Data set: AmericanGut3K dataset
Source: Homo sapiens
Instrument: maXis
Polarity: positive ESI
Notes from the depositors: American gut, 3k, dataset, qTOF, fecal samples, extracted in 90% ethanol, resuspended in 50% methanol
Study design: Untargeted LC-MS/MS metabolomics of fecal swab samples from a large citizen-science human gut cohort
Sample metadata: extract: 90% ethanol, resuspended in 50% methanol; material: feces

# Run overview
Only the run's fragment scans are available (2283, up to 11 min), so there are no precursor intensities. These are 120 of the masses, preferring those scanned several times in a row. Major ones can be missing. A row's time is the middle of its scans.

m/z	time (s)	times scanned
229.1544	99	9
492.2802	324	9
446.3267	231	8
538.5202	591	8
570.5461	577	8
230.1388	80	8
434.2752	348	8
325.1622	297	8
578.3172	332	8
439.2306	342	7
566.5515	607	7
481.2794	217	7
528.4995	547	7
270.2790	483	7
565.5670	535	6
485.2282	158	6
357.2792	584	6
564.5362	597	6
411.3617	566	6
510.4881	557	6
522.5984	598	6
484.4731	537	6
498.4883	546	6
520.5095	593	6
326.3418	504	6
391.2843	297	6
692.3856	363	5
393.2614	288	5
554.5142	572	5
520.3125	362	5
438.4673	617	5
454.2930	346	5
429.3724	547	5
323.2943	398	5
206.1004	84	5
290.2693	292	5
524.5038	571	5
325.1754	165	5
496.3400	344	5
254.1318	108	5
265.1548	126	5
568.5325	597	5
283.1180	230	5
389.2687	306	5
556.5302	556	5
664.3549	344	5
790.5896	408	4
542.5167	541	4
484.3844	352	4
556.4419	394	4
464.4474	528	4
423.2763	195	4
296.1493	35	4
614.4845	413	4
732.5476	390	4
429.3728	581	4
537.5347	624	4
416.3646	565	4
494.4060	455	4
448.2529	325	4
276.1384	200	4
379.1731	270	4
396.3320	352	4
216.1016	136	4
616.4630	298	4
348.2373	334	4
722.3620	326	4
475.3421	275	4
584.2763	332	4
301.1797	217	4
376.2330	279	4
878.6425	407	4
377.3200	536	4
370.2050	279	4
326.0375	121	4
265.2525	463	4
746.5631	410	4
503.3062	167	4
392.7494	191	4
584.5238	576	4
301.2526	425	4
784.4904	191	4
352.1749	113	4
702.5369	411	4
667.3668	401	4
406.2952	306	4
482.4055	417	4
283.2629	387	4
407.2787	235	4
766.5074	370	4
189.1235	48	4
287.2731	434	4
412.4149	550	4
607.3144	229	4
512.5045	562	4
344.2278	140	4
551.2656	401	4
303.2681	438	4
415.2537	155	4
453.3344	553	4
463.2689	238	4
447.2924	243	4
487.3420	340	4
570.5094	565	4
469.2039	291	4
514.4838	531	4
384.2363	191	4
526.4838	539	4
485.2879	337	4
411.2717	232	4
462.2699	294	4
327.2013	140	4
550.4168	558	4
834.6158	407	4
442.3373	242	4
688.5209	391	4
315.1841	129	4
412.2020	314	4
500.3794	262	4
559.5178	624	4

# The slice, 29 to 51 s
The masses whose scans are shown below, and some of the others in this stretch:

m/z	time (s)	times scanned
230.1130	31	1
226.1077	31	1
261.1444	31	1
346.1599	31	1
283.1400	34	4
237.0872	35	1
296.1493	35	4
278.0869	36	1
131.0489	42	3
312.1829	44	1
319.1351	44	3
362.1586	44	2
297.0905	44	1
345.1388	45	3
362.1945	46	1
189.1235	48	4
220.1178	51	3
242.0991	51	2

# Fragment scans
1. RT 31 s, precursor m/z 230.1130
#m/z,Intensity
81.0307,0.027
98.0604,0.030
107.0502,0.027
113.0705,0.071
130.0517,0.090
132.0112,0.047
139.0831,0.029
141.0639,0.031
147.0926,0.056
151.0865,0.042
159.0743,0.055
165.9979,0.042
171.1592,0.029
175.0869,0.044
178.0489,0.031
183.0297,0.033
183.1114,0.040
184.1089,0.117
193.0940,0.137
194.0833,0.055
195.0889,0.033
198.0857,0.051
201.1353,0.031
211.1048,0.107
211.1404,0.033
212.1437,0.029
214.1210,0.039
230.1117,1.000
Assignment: Losses from the precursor: CH4O to 198.0857. Ion formula probably C9H16N3O4+. This spectrum alone may not be enough to confirm it.

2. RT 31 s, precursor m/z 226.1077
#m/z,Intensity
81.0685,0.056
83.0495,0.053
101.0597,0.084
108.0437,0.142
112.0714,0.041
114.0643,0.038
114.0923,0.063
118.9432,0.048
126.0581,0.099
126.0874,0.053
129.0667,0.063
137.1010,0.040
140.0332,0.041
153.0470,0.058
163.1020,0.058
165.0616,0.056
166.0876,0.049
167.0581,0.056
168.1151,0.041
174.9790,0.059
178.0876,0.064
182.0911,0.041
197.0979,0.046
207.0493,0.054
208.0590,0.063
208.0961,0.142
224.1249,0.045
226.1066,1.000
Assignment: Losses from the precursor: H2O to 208.0961, C2H4O2 to 166.0876. Assigned product ions: 208.0961 C11H14NO3+, 108.0437 C6H6NO+. Ion formula probably C11H16NO4+.

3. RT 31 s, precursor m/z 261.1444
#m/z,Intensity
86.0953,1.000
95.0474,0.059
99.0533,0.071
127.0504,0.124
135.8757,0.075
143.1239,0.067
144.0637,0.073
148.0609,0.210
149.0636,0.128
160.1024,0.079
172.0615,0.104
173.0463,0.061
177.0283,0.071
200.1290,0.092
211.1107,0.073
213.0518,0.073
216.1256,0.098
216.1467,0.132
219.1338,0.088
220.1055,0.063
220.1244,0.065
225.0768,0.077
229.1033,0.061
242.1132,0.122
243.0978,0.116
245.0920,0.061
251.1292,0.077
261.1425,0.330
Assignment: Ion formula probably C11H21N2O5+. A better scan would help confirm this.

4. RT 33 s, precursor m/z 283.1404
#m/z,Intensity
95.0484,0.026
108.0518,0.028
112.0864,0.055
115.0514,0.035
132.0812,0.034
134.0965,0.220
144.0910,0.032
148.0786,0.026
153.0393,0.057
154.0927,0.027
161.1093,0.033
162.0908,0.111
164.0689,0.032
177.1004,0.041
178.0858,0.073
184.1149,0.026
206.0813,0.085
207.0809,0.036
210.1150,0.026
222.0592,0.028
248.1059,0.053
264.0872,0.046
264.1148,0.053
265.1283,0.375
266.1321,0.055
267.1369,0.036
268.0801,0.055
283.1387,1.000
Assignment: Ranked ion formulas (unconfirmed): C12H19N4O4+ 0.52. The first would be C12H18N4O4 as [M+H]+. Under C12H19N4O4+: assigned ions: 265.1283 C12H17N4O3+, 206.0813 C11H12NO3+, 162.0908 C10H12NO+, 134.0965 C9H12N+. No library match.

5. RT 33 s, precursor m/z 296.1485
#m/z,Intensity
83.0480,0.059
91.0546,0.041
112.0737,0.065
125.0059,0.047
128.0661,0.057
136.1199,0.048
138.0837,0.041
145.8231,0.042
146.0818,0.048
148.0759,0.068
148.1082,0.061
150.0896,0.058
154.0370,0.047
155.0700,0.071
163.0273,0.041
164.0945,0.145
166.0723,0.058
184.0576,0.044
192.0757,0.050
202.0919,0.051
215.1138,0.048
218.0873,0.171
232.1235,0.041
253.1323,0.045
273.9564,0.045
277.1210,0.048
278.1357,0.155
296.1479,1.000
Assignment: Losses from the precursor: C6H10O4 to 150.0896. Fragments with one fitting formula: 166.0723 C6H8N5O+, 155.0700 C8H11O3+, 148.1082 C5H14N3O2+, 91.0546 C7H7+. Possible markers: 91.0546 (benzyl or tropylium). No formula scored well. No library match.

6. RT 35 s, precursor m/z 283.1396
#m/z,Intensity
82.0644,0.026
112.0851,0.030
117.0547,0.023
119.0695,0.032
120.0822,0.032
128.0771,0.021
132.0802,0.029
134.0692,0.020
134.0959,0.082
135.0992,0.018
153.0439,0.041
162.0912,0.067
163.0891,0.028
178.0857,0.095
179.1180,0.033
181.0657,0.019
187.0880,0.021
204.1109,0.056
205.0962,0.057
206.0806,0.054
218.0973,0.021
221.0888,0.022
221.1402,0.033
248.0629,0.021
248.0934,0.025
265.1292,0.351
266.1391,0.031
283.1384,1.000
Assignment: Losses from the precursor: H2O to 265.1292. Ranked ion formulas (unconfirmed): C12H19N4O4+ 0.90. The first would be C12H18N4O4 as [M+H]+. Under C12H19N4O4+: peaks explained: 265.1292 C12H17N4O3+, 178.0857 C10H12NO2+, 134.0959 C9H12N+. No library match.

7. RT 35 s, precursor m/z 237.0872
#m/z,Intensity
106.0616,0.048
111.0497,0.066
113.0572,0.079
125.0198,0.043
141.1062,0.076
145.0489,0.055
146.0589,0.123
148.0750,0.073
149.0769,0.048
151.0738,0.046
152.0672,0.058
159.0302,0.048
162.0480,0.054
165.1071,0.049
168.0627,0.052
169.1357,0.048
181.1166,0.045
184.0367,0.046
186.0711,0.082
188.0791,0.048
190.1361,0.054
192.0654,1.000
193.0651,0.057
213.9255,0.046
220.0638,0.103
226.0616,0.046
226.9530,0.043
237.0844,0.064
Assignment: Losses from the precursor: CH3NO to 192.0654. Ion formula probably C11H13N2O4+. Estimated probability 0.87.

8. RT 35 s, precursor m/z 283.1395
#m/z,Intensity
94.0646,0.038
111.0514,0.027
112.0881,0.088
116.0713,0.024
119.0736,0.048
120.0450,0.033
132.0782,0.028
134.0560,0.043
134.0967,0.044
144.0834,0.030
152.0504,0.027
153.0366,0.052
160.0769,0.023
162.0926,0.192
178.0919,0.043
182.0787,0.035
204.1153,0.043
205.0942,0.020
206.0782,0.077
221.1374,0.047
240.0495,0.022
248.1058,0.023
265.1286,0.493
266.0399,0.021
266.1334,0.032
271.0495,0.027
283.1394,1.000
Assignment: Losses from the precursor: H2O to 265.1286. Fragments with one fitting formula: 94.0646 C6H8N+. No formula scored well. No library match.

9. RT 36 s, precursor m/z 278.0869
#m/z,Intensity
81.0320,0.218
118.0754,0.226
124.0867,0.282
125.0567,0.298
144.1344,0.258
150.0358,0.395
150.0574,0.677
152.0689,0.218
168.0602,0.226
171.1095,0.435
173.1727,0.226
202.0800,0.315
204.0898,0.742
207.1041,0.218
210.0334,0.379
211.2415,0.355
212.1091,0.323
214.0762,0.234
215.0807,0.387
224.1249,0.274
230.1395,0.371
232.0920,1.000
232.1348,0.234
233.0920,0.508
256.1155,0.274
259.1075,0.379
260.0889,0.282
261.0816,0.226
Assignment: Fragments with one fitting formula: 124.0867 C6H10N3+. No formula scored well. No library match.

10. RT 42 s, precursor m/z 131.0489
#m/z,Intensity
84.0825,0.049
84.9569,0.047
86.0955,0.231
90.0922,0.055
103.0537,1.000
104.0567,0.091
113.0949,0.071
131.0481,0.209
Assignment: Losses from the precursor: CO to 103.0537. Fragments with one fitting formula: 103.0537 C8H7+. No formula scored well. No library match.

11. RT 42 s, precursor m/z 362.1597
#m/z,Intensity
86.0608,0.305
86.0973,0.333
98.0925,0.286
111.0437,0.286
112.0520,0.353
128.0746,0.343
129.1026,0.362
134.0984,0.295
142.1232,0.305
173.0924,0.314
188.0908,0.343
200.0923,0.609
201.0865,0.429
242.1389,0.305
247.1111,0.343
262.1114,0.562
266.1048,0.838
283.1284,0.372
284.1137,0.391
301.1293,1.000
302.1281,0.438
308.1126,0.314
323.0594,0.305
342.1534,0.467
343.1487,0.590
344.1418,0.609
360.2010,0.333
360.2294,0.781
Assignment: Losses from the precursor: HF to 342.1534, C6H6 to 284.1137. Fragments with one fitting formula: 129.1026 C6H13N2O+, 111.0437 C6H7O2+. No formula scored well. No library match.

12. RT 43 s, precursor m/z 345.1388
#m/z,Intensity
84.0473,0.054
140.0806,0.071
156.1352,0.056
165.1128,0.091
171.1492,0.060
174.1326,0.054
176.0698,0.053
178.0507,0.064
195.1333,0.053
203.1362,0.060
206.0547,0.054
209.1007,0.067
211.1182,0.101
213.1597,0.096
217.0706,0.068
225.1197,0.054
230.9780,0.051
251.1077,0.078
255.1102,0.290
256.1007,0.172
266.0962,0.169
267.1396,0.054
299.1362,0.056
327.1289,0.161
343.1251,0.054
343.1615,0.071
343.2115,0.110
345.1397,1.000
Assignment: Losses from the precursor: H2O to 327.1289. Fragments with one fitting formula: 165.1128 C8H13N4+. No formula scored well. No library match.

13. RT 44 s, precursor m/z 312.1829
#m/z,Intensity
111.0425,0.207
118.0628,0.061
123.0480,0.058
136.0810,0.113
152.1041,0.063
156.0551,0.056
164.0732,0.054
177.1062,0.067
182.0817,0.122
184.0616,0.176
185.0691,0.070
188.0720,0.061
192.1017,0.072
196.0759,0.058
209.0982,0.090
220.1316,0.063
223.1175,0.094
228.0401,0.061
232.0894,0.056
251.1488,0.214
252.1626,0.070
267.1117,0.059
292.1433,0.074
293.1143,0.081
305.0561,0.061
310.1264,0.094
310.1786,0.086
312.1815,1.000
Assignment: Losses from the precursor: C2H4O2 to 252.1626. Fragments with one fitting formula: 156.0551 C9H6N3+. No formula scored well. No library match.

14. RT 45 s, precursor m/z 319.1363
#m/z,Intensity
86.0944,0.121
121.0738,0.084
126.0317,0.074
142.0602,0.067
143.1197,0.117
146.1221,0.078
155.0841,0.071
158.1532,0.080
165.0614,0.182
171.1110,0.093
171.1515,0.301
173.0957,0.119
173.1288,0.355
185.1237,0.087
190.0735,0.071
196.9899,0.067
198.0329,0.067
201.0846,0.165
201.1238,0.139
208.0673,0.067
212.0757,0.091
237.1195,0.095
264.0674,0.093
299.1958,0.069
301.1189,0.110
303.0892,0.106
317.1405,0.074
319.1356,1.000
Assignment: Fragments with one fitting formula: 173.1288 C8H17N2O2+. No formula scored well. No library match.

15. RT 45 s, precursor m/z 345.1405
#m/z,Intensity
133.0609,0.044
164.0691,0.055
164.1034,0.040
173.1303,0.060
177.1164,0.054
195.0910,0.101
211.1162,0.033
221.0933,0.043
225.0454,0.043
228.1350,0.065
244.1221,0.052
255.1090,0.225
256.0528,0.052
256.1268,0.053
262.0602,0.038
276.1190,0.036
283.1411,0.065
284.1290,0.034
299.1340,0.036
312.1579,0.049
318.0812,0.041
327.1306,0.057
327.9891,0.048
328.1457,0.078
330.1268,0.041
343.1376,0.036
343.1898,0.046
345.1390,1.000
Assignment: Losses from the precursor: H2O to 327.1306, CH2O2 to 299.1340. No formula scored well. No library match.

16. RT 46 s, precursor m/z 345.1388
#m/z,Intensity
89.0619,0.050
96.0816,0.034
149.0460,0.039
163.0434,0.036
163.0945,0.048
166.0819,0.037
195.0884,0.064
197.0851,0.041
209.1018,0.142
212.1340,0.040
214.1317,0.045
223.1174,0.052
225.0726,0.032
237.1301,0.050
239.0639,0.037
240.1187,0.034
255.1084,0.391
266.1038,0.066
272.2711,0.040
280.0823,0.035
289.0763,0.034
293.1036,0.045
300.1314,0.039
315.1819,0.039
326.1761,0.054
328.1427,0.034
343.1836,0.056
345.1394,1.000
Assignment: Peaks explained: 289.0763 C8H17O11+, 223.1174 C9H19O6+, 209.1018 C8H17O6+. Ion formula probably C12H25O11+.

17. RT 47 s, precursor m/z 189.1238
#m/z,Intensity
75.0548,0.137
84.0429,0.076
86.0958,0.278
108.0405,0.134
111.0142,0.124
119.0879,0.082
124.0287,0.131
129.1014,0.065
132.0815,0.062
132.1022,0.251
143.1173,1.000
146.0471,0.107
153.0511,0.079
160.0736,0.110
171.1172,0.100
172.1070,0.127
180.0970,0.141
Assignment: Losses from the precursor: CH2O2 to 143.1173. Ion C8H17N2O3+, likely [M+H]+ of C8H16N2O3; structure open. A better scan would help confirm this. Estimated probability 0.90.

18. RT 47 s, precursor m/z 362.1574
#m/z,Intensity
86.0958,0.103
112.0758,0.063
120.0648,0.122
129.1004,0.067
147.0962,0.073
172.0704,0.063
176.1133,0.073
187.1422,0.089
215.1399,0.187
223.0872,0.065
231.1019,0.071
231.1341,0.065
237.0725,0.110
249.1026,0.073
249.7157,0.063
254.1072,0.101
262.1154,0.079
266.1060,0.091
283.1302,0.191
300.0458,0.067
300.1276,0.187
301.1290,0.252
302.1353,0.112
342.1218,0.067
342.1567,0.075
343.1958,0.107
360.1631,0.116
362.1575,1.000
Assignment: Fragments with one fitting formula: 120.0648 C4H10NO3+, 112.0758 C6H10NO+, 86.0958 C5H12N+. Possible markers: 86.0958 (leucine or isoleucine immonium). No formula scored well. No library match.

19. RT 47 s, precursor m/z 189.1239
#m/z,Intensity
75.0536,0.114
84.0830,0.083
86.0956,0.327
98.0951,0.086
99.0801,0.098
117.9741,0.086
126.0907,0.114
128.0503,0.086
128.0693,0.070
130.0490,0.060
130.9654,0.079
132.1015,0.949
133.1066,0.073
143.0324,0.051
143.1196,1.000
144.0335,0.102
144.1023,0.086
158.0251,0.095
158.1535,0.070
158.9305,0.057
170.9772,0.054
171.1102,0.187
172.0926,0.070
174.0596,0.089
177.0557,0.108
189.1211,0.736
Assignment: Fragments with one fitting formula: 132.1015 C6H14NO2+, 126.0907 C7H12NO+, 99.0801 C6H11O+. No formula scored well. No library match.

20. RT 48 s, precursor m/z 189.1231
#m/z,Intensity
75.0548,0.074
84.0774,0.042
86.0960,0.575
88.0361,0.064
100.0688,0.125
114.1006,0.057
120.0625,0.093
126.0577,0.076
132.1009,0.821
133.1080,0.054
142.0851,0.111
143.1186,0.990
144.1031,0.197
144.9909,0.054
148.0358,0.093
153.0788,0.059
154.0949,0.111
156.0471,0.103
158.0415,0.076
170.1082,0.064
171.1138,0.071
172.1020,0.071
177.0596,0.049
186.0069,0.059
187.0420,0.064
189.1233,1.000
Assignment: Losses from the precursor: CH2O2 to 143.1186. Ion C8H17N2O3+, likely [M+H]+ of C8H16N2O3; structure open. Estimated probability 0.93. Class: Carboxylic acids and derivatives. A better scan would help confirm this.
Structure candidates for C8H16N2O3 [M+H]+, most likely first:
15% Gly-Ile, CCC(C)C(NC(=O)CN)C(=O)O
85% something else

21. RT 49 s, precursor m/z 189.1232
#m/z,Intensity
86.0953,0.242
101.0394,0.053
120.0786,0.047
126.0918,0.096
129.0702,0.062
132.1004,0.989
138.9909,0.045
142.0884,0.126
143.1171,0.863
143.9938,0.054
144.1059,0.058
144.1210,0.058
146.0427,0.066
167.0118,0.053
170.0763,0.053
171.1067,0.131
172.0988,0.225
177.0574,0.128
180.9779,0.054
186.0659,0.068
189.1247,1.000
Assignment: Losses from the precursor: CH2O2 to 143.1171. No formula scored well. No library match.

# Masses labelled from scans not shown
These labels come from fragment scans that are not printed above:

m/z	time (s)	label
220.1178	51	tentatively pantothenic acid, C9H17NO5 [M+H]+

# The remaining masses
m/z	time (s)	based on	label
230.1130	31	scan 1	tentatively C9H16N3O4+
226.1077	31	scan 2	tentatively C11H16NO4+
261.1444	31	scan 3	tentatively C11H21N2O5+
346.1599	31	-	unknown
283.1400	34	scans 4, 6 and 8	unknown
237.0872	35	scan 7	tentatively C11H13N2O4+
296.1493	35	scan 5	unknown
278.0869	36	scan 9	unknown
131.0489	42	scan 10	unknown
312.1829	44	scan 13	unknown
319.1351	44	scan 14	unknown
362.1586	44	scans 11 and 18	unknown
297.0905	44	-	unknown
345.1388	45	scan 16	tentatively C12H25O11+
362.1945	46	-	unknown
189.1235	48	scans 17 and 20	probably C8H16N2O3 [M+H]+
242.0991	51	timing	probably [M+Na]+ of the molecule that gives 220.1178 (tentatively pantothenic acid)

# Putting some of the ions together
- At 51 s, 2 masses probably come from one molecule, tentatively pantothenic acid (C9H17NO5): 220.1178 [M+H]+ and 242.0991 [M+Na]+.